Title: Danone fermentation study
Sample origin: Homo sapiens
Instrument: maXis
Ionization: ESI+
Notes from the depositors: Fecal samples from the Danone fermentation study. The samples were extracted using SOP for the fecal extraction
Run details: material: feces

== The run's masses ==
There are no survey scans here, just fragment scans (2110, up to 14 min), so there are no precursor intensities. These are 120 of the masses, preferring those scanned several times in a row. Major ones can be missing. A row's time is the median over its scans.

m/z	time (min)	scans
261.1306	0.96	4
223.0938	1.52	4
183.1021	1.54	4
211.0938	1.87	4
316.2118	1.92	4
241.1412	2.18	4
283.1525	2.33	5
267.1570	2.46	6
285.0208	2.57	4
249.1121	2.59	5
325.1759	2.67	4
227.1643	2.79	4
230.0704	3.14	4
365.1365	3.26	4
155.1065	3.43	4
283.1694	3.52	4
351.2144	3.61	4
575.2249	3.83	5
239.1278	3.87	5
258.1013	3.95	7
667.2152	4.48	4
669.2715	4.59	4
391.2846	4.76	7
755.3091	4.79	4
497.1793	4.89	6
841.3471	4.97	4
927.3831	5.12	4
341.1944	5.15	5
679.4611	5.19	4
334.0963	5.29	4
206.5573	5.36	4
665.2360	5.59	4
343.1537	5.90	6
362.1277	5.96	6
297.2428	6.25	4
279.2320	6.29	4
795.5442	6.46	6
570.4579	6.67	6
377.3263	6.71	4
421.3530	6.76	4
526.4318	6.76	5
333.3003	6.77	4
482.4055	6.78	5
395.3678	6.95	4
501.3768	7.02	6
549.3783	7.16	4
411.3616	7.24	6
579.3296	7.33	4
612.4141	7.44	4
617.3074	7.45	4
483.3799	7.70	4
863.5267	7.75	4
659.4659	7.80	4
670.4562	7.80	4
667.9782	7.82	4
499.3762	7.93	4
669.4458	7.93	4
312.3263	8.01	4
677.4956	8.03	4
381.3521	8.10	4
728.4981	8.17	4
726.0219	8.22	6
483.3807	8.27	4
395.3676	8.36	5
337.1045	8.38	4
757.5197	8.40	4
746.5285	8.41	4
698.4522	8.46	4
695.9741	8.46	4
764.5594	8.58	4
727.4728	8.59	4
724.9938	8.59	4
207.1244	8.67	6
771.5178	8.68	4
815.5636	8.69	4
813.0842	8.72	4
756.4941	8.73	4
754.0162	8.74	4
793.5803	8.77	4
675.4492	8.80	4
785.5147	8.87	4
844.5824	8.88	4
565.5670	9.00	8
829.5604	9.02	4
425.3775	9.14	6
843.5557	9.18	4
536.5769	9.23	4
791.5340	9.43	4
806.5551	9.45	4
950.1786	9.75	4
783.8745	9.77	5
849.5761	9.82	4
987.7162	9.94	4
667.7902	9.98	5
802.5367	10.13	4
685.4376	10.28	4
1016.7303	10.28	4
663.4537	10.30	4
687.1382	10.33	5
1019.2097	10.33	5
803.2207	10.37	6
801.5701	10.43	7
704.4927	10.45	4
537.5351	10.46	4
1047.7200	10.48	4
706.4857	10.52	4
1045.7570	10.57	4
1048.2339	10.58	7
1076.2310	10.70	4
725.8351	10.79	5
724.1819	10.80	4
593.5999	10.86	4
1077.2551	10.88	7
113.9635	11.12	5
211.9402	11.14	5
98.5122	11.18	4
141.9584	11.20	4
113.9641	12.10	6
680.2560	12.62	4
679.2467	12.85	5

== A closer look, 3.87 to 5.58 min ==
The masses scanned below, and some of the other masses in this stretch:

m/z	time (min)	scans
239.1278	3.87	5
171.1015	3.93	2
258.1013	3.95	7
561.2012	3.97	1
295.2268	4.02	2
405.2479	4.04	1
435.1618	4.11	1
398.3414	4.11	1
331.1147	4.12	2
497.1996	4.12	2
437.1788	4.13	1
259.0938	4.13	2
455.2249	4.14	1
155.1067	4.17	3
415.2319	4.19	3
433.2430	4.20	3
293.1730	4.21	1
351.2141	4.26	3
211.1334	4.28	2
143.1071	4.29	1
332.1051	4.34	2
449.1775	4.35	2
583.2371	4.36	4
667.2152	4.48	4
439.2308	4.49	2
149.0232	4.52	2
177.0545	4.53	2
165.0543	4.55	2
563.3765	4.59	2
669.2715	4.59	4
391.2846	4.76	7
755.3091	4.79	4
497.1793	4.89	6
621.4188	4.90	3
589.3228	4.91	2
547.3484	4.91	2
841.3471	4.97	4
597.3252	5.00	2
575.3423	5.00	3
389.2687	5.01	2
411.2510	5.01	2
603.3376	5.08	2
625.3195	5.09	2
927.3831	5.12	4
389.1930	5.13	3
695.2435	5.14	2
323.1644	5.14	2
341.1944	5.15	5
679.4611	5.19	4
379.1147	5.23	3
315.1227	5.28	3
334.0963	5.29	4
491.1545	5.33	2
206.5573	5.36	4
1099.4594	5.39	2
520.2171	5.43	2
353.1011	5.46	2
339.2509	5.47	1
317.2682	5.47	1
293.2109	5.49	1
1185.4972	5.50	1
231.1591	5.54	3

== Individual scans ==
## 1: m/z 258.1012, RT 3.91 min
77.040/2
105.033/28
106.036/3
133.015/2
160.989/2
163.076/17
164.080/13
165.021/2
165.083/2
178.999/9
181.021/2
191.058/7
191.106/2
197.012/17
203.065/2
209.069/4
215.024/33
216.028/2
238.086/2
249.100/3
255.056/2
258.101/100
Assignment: Probably not a sample metabolite as such: calcium adduct ion, CaC10H20NO4+.

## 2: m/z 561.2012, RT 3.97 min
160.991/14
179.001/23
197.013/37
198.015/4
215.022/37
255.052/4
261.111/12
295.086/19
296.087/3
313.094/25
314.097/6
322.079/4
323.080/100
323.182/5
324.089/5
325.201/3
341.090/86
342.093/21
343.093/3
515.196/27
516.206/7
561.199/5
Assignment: Tentative composition C29H29F4N2O5+. This scan alone may not settle the call.
Peak formulas, by exact mass: 561.199: C29H29F4N2O5+ (precursor) | 515.196: C28H27F4N2O3+ (loss of CH2O2) | 160.991: C5HF2NO3+•

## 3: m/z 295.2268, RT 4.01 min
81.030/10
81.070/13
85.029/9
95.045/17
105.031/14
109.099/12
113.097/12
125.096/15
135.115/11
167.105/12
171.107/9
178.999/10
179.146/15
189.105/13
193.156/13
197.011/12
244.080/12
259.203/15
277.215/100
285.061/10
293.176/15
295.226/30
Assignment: Ion formula C18H31O3+; adduct and structure open.

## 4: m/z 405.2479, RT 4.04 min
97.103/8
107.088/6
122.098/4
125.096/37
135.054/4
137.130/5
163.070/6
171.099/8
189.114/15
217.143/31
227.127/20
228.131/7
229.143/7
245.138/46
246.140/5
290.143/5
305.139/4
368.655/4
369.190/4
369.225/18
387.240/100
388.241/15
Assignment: Tentative composition C20H37O8+. This scan alone may not settle the call.
Peak formulas, by exact mass: 369.225: C20H33O6+ (loss of 2 H2O) | 245.138: C12H21O5+ | 229.143: C12H21O4+ | 227.127: C12H19O4+ | 217.143: C11H21O4+ | 125.096: C8H13O+

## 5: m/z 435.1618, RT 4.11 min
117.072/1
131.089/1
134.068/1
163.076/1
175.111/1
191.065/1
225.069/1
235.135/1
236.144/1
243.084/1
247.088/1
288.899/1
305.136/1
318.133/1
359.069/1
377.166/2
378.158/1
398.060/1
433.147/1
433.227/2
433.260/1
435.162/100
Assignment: Tentative composition C20H28NaO9+. This scan alone may not settle the call.

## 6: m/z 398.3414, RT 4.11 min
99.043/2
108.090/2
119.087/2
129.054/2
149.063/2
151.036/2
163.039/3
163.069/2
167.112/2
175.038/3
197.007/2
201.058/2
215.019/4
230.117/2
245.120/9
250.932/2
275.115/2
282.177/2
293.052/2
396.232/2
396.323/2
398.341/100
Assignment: No annotation.

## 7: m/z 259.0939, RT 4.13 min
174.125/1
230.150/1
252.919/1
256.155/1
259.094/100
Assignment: Ion formula C13H16NaO4+; adduct and structure open. This scan alone may not settle the call.

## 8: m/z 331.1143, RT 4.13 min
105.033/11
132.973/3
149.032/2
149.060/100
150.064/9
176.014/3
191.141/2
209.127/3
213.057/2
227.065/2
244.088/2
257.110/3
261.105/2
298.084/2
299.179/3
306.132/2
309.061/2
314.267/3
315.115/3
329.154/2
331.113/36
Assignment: Tentative composition C16H20NaO6+. This scan alone may not settle the call.
Peak formulas, by exact mass: 331.113: C16H20NaO6+ (precursor) | 149.060: C9H9O2+ | 105.033: C7H5O+

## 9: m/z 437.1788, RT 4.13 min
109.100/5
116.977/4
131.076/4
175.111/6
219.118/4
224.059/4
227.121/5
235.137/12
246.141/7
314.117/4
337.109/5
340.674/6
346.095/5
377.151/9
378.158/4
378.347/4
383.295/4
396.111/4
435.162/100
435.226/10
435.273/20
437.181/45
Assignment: Tentative composition C20H30NaO9+. This scan alone may not settle the call.

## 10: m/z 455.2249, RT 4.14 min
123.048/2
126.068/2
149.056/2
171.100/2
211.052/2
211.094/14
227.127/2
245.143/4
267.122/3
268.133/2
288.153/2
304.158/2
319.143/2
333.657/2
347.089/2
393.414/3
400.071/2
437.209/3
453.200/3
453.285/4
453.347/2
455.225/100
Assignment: Tentative composition C21H36NaO9+.

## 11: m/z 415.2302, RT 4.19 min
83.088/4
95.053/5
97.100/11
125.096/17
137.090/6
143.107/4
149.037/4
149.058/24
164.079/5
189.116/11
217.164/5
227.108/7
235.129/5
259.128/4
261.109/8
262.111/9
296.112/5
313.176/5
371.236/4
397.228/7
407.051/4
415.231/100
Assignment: Tentative composition C21H35O8+. This scan alone may not settle the call.

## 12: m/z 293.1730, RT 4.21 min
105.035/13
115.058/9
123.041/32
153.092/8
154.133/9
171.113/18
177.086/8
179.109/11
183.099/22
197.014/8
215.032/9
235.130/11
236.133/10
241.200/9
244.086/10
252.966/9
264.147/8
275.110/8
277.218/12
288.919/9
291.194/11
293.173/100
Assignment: Tentative composition C15H26NaO4+. This scan alone may not settle the call.

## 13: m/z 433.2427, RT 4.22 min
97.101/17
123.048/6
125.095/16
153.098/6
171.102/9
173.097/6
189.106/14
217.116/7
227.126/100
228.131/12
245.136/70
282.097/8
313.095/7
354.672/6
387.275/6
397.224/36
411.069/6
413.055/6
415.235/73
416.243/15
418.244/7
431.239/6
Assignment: Tentative composition C21H37O9+. This scan alone may not settle the call.

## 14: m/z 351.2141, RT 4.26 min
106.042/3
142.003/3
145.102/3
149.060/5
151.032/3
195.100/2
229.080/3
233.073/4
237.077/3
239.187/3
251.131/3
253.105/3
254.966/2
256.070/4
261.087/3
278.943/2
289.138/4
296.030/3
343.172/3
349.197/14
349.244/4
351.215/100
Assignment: Tentative composition C20H31O5+. This scan alone may not settle the call.

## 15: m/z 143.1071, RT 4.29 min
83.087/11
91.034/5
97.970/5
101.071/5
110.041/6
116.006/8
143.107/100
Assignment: Ion formula C8H15O2+; adduct and structure open. This scan alone may not settle the call.

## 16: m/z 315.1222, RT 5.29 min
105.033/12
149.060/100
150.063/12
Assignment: Tentatively Diethylene glycol dibenzoate, O=C(OCCOCCOC(=O)c1ccccc1)c1ccccc1 (C18H18O5, [M+H]+).
Chance of each structure for C18H18O5 [M+H]+: 0.62 Diethylene glycol dibenzoate, O=C(OCCOCCOC(=O)c1ccccc1)c1ccccc1 | 0.38 not listed
Peak formulas, by exact mass: 149.060: C9H9O2+ | 105.033: C7H5O+

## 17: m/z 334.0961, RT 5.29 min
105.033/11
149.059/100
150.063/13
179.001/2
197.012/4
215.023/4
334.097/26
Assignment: Unknown.

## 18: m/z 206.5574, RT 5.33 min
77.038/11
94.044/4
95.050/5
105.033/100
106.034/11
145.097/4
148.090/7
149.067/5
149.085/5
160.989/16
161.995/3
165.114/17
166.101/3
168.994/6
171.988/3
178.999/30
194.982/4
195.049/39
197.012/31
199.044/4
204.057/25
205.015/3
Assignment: Unassigned.

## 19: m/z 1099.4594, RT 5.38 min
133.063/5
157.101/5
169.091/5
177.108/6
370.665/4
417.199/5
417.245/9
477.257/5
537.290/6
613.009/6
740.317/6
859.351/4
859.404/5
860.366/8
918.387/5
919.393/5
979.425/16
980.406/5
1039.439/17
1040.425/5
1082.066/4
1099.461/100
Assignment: Mass differences fit C2H4O2 to 1039.439, C6H12O6 to 919.393. Low-mass fragments fit 157.101 C12H13+.

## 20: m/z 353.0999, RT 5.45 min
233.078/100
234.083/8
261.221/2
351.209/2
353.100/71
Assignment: C18H18NaO6+; most likely C18H18O6 as [M+Na]+. No structure assigned.
Chance of each structure for C18H18O6 [M+Na]+: 0.19 O=C(OCCOCCOC(=O)c1ccccc1O)c1ccccc1 (in silico) | 0.81 not listed
Peak formulas, by exact mass: 353.100: C18H18NaO6+ (precursor) | 233.078: C11H14NaO4+

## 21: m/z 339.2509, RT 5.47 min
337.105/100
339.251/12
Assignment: Tentative composition C18H36NaO4+. Some main peaks are unassigned, so the spectrum may be mixed.

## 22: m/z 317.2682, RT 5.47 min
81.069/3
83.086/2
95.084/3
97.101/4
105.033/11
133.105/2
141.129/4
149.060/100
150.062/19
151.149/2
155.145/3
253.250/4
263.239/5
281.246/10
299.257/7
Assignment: C18H37O4+; most likely C18H36O4 as [M+H]+. No structure assigned.

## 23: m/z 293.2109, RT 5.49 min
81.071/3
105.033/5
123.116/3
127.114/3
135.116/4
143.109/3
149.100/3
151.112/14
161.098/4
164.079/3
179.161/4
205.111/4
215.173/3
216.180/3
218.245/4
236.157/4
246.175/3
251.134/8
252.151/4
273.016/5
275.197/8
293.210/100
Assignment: Ion formula C18H29O3+; adduct and structure open.

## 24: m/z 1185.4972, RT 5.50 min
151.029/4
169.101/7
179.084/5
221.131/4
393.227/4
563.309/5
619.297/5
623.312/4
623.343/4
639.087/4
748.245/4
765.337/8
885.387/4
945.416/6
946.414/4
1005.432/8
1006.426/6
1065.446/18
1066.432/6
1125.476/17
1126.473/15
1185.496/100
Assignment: Mass differences fit C2H4O2 to 1125.476, C6H12O6 to 1005.432. Low-mass fragments fit 169.101 C13H13+.

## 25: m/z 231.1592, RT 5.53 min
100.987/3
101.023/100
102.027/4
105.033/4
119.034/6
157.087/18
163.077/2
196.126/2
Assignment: [M+H]+ of C12H22O4, probably Dibutyl succinate, CCCCOC(=O)CCC(=O)OCCCC. Likely class: Fatty Acyls.
Chance of each structure for C12H22O4 [M+H]+: 0.81 Dibutyl succinate, CCCCOC(=O)CCC(=O)OCCCC | 0.19 not listed
Peak formulas, by exact mass: 157.087: C8H13O3+ (piece *C(=O)CCC(=O)OCCCC) | 119.034: C4H7O4+ | 105.033: C7H5O+ | 101.023: C4H5O3+

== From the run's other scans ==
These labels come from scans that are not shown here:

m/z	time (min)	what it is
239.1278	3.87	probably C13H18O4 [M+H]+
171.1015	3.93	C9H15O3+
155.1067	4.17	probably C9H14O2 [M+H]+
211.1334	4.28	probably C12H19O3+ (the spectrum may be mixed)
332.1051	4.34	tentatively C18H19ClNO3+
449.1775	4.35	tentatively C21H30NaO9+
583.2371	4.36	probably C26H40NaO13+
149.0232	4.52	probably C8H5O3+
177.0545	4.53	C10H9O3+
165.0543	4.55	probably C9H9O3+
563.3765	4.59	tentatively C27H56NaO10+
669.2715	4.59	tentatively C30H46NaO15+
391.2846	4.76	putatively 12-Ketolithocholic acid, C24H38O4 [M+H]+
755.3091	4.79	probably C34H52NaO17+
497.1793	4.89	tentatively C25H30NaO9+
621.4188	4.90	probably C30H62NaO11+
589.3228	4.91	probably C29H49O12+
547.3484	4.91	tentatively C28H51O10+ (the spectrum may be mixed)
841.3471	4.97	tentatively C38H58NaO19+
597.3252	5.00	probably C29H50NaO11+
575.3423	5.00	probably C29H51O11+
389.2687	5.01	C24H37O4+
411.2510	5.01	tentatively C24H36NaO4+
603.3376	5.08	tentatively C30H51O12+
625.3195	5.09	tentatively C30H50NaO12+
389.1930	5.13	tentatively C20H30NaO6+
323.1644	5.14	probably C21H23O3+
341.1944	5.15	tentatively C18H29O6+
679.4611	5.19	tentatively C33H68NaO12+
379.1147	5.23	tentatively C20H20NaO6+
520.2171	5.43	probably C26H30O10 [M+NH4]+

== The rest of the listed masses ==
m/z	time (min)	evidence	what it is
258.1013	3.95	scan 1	probably a calcium adduct ion
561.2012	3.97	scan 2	tentatively C29H29F4N2O5+
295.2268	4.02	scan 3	probably C18H31O3+
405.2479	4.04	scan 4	tentatively C20H37O8+
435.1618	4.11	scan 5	tentatively C20H28NaO9+
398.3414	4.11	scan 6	not assigned
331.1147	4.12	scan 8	tentatively C16H20NaO6+
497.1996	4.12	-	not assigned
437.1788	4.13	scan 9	tentatively C20H30NaO9+
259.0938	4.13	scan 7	probably C13H16NaO4+
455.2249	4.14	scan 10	tentatively C21H36NaO9+
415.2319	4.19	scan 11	tentatively C21H35O8+
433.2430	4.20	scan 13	tentatively C21H37O9+
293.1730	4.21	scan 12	tentatively C15H26NaO4+
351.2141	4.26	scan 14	tentatively C20H31O5+
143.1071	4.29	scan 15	probably C8H15O2+
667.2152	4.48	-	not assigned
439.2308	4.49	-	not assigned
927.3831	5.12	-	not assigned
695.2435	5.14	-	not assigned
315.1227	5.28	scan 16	tentatively Diethylene glycol dibenzoate, C18H18O5 [M+H]+, usually a lab contaminant
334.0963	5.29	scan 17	not assigned
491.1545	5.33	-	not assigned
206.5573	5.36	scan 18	not assigned
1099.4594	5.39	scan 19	not assigned
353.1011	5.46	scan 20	probably C18H18O6 [M+Na]+
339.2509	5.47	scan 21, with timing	probably [M+Na]+ of the molecule that gives 317.2682 (C18H36O4)
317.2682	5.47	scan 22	probably C18H36O4 [M+H]+
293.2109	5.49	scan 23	probably C18H29O3+
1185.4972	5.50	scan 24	not assigned
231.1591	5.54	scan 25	likely Dibutyl succinate, C12H22O4 [M+H]+, usually a lab contaminant

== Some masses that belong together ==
- At 5.47 min, 2 masses probably come from one molecule, C18H36O4: 317.2682 [M+H]+ and 339.2509 [M+Na]+.